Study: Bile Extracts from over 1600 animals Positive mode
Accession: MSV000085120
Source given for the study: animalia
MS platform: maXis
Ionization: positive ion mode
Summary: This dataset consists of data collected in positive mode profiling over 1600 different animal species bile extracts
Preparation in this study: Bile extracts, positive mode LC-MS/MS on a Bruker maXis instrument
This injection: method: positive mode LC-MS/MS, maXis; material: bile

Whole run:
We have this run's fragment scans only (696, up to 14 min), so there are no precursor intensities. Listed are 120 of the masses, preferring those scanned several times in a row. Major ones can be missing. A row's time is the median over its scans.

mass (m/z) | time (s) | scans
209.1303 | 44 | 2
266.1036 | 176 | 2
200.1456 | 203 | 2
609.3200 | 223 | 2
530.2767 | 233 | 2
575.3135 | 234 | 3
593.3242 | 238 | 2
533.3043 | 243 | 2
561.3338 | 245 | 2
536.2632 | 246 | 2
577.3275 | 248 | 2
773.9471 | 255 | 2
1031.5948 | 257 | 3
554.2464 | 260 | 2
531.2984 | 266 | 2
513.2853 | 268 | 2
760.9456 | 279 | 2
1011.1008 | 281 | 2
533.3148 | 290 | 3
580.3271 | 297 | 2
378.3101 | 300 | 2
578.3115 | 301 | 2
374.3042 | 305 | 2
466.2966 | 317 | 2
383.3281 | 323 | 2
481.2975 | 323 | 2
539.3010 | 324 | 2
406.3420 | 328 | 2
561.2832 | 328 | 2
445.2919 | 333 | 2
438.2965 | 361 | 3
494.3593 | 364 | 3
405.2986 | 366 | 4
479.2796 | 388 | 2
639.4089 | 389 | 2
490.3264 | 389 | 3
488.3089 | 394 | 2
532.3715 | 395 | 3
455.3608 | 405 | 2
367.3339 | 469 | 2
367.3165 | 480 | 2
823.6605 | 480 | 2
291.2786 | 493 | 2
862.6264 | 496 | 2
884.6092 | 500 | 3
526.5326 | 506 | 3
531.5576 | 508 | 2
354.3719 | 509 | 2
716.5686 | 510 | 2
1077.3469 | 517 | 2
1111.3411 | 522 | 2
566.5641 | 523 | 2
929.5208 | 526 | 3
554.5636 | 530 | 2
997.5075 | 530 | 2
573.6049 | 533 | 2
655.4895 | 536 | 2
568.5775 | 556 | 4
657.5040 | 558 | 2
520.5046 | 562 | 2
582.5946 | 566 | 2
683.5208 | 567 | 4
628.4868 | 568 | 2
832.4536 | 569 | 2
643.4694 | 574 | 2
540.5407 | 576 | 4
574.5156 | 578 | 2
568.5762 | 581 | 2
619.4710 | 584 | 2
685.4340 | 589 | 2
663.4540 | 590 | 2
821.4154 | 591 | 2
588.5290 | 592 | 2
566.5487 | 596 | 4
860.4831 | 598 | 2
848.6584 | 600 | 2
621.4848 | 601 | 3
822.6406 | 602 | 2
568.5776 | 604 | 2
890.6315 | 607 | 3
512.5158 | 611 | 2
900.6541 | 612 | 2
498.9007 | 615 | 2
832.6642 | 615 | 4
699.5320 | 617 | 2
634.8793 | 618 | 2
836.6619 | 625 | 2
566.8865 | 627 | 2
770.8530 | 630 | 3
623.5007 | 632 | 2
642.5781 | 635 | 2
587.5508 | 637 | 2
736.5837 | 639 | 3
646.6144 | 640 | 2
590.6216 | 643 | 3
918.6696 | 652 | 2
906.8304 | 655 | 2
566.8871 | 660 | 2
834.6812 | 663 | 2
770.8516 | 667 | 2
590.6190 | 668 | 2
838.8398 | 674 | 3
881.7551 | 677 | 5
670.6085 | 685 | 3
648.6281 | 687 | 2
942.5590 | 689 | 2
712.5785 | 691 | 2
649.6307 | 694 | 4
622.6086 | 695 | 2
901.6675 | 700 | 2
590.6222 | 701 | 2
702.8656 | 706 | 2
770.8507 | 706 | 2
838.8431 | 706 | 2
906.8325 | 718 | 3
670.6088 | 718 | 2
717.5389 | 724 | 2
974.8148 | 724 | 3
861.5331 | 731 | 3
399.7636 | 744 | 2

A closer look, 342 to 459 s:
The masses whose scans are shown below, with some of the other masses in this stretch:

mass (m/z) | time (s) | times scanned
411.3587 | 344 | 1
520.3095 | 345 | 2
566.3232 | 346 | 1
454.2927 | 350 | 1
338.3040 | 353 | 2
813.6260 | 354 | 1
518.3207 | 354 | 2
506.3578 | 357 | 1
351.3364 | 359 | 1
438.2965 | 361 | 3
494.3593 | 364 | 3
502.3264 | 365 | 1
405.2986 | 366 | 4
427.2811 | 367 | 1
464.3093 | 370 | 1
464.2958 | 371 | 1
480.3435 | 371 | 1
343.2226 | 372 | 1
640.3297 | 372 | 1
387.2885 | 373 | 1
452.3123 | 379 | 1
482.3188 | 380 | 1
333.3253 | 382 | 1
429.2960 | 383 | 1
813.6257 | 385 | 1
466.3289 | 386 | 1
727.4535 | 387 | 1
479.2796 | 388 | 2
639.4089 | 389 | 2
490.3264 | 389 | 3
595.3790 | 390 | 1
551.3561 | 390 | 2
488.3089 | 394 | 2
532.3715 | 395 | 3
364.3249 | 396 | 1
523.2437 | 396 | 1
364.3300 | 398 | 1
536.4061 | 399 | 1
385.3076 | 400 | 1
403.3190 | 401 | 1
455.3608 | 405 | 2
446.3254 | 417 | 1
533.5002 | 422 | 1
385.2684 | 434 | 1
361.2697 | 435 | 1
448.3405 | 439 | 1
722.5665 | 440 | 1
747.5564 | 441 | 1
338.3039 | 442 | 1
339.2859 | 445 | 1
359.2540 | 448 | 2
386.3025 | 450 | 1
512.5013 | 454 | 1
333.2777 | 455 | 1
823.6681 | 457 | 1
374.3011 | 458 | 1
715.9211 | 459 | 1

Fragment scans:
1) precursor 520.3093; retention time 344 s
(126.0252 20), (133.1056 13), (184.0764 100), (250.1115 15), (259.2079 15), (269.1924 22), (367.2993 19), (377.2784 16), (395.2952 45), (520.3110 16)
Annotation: Unassigned.

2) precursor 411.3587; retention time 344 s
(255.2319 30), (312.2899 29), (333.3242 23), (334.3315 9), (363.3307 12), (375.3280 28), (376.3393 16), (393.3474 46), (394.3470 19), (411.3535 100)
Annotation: Precursor loses H2O to 393.3474. Candidate ion formulas, none certain: C24H47N2O3+ 0.84. If right, neutral C24H46N2O3, [M+H]+. Assuming C24H47N2O3+: assigned product ions: 393.3474 C24H45N2O2+, 333.3242 C22H41N2+, 312.2899 C19H38NO2+, 255.2319 C16H31O2+.

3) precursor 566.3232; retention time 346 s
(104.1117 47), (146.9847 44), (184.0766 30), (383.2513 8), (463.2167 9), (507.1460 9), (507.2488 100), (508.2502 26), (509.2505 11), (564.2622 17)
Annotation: Tentative composition C28H50NNaO7P+. This ion alone may not settle the call.
Assigned peaks:
507.2488 C25H41NaO7P+
184.0766 C12H10NO+
146.9847 C4H4O4P+

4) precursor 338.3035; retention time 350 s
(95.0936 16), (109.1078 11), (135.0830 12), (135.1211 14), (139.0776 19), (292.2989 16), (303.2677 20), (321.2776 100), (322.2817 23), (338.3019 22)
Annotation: Tentative composition C21H40NO2+. This scan alone may not settle the call.
Assigned peaks:
338.3019 C21H40NO2+ (precursor)
321.2776 C21H37O2+
303.2677 C21H35O+
292.2989 C20H38N+

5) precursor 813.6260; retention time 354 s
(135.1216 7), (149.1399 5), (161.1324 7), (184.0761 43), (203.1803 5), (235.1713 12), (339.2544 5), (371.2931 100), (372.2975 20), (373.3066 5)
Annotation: Small ions: 161.1324 C12H17+, 149.1399 C5H17N4O+.

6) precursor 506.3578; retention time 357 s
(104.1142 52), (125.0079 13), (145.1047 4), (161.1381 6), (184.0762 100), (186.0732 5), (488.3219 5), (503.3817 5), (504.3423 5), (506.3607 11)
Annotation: Likely formula C26H52NO6P ([M+H]+, ion C26H53NO6P+).
Assigned peaks:
506.3607 C26H53NO6P+ (precursor)
184.0762 C12H10NO+

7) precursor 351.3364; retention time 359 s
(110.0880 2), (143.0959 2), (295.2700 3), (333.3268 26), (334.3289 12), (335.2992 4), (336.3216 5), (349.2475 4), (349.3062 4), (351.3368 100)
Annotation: Tentative composition C22H43N2O+.

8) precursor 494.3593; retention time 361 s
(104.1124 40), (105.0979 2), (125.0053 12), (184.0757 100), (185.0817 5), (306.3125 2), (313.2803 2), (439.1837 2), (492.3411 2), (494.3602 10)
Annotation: Ion formula C25H53NO6P+; adduct and structure open. This scan alone may not settle the call.

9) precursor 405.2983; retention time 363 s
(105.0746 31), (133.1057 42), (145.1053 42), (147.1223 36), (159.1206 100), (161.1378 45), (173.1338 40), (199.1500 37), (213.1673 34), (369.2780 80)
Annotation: Ion formula C25H41O4+; adduct and structure open. This scan alone may not settle the call. Some main peaks are unassigned, so the spectrum may be mixed.

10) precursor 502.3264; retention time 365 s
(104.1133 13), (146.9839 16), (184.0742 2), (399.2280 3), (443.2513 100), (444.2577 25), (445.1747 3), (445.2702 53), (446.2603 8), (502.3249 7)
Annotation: Likely formula C24H50NO6P ([M+Na]+, ion C24H50NNaO6P+). Class: Glycerophospholipids.
Assigned peaks:
502.3249 C24H50NNaO6P+ (precursor)
445.2702 C21H43NaO6P+
443.2513 C21H41NaO6P+
146.9839 C4H4O4P+

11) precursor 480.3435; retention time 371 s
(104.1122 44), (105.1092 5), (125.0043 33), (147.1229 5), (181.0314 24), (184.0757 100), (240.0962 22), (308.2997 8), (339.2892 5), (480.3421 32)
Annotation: Tentative composition C24H51NO6P+. This scan alone may not settle the call.

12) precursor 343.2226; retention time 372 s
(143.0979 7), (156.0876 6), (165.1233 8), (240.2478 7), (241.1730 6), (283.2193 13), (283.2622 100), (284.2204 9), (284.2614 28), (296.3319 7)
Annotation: Tentative composition C20H32NaO3+. This scan alone may not settle the call. Some main peaks are unassigned, so the spectrum may be mixed.

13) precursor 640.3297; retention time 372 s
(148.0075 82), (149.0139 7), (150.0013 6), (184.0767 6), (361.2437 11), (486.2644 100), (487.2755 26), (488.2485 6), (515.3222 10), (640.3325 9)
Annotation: Candidate ion formulas, none certain: C36H50NO7S+ 0.21.

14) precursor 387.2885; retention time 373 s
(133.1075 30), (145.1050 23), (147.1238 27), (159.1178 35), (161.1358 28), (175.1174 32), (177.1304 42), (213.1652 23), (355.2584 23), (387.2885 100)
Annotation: Ion formula C25H39O3+; adduct and structure open. Some main peaks are unassigned, so the spectrum may be mixed.

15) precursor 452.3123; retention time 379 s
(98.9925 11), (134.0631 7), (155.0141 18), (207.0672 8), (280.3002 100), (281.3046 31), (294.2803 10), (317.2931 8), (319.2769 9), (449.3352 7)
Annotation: Likely the lipid LPE O-17:1 (C22H46NO6P, [M+H]+). This scan alone may not settle the call.
Assigned peaks:
294.2803 C19H36NO+
280.3002 C19H38N+

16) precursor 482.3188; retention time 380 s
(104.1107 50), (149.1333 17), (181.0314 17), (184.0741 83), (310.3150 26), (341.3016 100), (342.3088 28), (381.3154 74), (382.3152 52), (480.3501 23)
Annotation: Precursor loses C2H8NO4P to 341.3016. Small ions: 149.1333 C11H17+.

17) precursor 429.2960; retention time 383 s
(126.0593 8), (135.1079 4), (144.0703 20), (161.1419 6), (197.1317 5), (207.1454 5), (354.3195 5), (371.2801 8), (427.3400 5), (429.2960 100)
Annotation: Tentative composition C25H42NaO4+. This scan alone may not settle the call.

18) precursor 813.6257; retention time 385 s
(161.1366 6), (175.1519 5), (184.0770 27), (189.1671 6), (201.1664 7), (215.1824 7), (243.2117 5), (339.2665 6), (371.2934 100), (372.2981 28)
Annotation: Tentative composition C50H85O8+. This scan alone may not settle the call.
Assigned peaks:
371.2934 C25H39O2+
339.2665 C24H35O+
243.2117 C18H27+

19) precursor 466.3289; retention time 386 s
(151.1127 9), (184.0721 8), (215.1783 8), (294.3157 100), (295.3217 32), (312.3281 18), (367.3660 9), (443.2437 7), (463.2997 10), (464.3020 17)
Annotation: Likely the lipid LPE O-18:1 (C23H48NO6P, [M+H]+).
Assigned peaks:
312.3281 C20H42NO+
294.3157 C20H40N+
215.1783 C16H23+
184.0721 C5H15NO4P+
151.1127 C10H15O+

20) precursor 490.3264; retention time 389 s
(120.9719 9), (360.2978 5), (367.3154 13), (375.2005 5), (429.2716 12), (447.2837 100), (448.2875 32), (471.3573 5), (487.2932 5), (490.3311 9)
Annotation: A weak lead: LPE O-18:0, C23H50NO6P, [M+Na]+. This scan alone may not settle the call.
Assigned peaks:
490.3311 C23H50NNaO6P+ (precursor)
447.2837 C21H45NaO6P+
429.2716 C21H43NaO5P+

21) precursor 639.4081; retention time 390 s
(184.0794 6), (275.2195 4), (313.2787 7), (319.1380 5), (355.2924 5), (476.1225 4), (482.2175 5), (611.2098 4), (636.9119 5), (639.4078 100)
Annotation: Tentative composition C33H60NaO10+. This scan alone may not settle the call.

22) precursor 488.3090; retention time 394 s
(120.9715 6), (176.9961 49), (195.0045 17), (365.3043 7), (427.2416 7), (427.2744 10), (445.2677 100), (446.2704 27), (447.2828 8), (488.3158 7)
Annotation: A weak lead: LPE O-18:1, C23H48NO6P, [M+Na]+.
Assigned peaks:
488.3158 C23H48NNaO6P+ (precursor)
447.2828 C21H45NaO6P+
445.2677 C21H43NaO6P+
365.3043 C21H42NaO3+

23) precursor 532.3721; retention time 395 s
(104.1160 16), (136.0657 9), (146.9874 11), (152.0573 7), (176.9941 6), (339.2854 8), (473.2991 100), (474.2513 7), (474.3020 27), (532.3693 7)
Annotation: A weak lead: LPC O-18:0, C26H56NO6P, [M+Na]+.
Assigned peaks:
532.3693 C26H56NNaO6P+ (precursor)
473.2991 C23H47NaO6P+
339.2854 C19H40NaO3+

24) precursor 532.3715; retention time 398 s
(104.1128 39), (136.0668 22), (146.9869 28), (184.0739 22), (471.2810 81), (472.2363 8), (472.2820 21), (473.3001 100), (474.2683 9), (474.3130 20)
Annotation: Tentative composition C26H56NNaO6P+. Some main peaks are unassigned, so the spectrum may be mixed.

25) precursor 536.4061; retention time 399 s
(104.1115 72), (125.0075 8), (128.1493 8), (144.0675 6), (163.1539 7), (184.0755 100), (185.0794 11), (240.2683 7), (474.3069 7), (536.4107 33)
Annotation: Ion formula C28H59NO6P+; adduct and structure open.

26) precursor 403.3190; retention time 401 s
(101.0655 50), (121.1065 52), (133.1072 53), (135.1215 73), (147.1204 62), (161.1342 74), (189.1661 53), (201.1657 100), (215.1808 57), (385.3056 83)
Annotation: Ion formula C26H43O3+; adduct and structure open. This scan alone may not settle the call. Some main peaks are unassigned, so the spectrum may be mixed.

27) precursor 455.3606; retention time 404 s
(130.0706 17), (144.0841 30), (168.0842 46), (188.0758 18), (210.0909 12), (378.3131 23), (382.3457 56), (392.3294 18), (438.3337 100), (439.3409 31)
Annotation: Precursor loses NH3 to 438.3337. Candidate ion formulas, none certain: C24H47N4O4+ 0.36.

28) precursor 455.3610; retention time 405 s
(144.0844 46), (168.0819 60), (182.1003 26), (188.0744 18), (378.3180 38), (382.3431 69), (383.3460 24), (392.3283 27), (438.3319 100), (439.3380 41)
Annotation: Candidate ion formulas, none certain: C24H47N4O4+ 0.26.

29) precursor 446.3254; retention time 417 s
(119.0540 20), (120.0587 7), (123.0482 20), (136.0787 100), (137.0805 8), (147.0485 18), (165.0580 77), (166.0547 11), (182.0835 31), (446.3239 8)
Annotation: Ion formula C27H44NO4+; adduct and structure open. This scan alone may not settle the call. Some main peaks are unassigned, so the spectrum may be mixed.

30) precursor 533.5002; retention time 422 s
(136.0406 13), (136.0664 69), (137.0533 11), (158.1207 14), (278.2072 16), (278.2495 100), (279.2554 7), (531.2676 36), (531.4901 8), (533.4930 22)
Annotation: Tentative composition C32H66N2NaO2+. This ion alone may not settle the call.

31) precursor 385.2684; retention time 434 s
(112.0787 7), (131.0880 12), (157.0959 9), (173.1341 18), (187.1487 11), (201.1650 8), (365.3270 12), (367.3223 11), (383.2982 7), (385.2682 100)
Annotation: Unassigned.

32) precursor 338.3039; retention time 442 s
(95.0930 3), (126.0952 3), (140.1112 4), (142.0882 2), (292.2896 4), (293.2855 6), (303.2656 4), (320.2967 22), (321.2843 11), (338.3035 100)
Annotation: Ion formula C21H40NO2+; adduct and structure open.

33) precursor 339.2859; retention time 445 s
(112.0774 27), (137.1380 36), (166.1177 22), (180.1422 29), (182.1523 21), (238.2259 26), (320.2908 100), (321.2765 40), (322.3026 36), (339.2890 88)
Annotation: Tentative composition C21H39O3+. This scan alone may not settle the call.

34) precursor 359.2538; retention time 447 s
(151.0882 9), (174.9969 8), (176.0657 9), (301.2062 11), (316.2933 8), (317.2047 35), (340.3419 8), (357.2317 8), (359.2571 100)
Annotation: Tentative composition C21H36NaO3+. This scan alone may not settle the call.

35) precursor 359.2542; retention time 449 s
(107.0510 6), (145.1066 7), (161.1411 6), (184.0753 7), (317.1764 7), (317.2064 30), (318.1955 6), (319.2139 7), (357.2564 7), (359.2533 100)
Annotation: Tentative composition C21H36NaO3+. This scan alone may not settle the call.

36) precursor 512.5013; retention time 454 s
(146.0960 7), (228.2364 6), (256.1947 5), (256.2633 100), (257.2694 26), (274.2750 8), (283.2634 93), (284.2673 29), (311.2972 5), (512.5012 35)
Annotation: Ion formula C32H66NO3+; adduct and structure open. This scan alone may not settle the call.
Assigned peaks:
512.5012 C32H66NO3+ (precursor)
283.2634 C18H35O2+
274.2750 C16H36NO2+
256.2633 C16H34NO+

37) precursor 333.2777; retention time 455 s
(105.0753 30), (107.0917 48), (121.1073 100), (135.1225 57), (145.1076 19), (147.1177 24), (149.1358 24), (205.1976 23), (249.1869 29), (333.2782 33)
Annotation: Tentative composition C22H37O2+. This scan alone may not settle the call. Some main peaks are unassigned, so the spectrum may be mixed.

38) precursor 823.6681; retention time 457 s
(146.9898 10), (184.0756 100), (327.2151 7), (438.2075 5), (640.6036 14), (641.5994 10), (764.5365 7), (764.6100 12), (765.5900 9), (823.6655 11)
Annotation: Likely the lipid SM 43:4;O2 (C48H91N2O6P, [M+H]+).
Assigned peaks:
823.6655 C48H92N2O6P+ (precursor)
765.5900 C44H82N2O6P+
764.6100 C46H85O6P+•
640.6036 C43H78NO2+
184.0756 C12H10NO+

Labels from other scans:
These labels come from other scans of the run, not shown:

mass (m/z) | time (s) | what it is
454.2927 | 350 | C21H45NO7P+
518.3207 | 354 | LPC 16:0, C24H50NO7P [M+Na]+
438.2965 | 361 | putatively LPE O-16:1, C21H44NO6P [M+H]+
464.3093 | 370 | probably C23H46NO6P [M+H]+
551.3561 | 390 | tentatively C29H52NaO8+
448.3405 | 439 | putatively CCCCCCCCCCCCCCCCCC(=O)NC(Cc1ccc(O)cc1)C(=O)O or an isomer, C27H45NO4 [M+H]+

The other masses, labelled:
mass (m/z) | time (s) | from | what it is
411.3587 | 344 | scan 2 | unknown
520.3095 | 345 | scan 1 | unknown
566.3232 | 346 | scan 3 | tentatively C28H50NNaO7P+
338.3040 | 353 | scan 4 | tentatively C21H40NO2+
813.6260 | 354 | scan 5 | unknown
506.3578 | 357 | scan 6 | probably C26H52NO6P [M+H]+
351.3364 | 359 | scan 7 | tentatively C22H43N2O+
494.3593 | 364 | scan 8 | probably C25H53NO6P+
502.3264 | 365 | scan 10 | probably C24H50NO6P [M+Na]+
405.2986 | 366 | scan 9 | probably C25H41O4+ (the spectrum may be mixed)
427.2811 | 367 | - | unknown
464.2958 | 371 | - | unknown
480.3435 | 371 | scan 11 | tentatively C24H51NO6P+
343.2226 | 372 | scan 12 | tentatively C20H32NaO3+ (the spectrum may be mixed)
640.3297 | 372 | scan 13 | unknown
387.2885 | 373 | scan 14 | probably C25H39O3+ (the spectrum may be mixed)
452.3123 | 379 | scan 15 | likely LPE O-17:1, C22H46NO6P [M+H]+
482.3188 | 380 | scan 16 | unknown
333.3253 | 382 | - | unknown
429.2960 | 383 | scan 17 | tentatively C25H42NaO4+
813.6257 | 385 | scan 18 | tentatively C50H85O8+
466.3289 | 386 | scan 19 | likely LPE O-18:1, C23H48NO6P [M+H]+
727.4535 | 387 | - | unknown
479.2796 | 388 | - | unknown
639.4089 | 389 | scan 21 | tentatively C33H60NaO10+
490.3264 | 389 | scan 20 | tentatively LPE O-18:0, C23H50NO6P [M+Na]+
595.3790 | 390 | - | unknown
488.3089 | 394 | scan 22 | tentatively LPE O-18:1, C23H48NO6P [M+Na]+
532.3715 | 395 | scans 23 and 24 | tentatively LPC O-18:0, C26H56NO6P [M+Na]+
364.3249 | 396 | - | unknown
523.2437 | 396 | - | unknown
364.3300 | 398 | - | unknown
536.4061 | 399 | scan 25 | probably C28H59NO6P+
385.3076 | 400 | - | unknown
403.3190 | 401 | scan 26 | probably C26H43O3+ (the spectrum may be mixed)
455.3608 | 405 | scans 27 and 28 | unknown
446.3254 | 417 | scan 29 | probably C27H44NO4+ (the spectrum may be mixed)
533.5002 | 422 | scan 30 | tentatively C32H66N2NaO2+
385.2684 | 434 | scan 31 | unknown
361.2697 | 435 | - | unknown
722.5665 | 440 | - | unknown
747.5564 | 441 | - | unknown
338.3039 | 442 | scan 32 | probably C21H40NO2+
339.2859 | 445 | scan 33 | tentatively C21H39O3+
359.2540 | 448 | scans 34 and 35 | tentatively C21H36NaO3+
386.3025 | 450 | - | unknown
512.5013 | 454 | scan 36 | probably C32H66NO3+
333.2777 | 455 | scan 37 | tentatively C22H37O2+ (the spectrum may be mixed)
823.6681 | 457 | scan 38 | likely SM 43:4;O2, C48H91N2O6P [M+H]+
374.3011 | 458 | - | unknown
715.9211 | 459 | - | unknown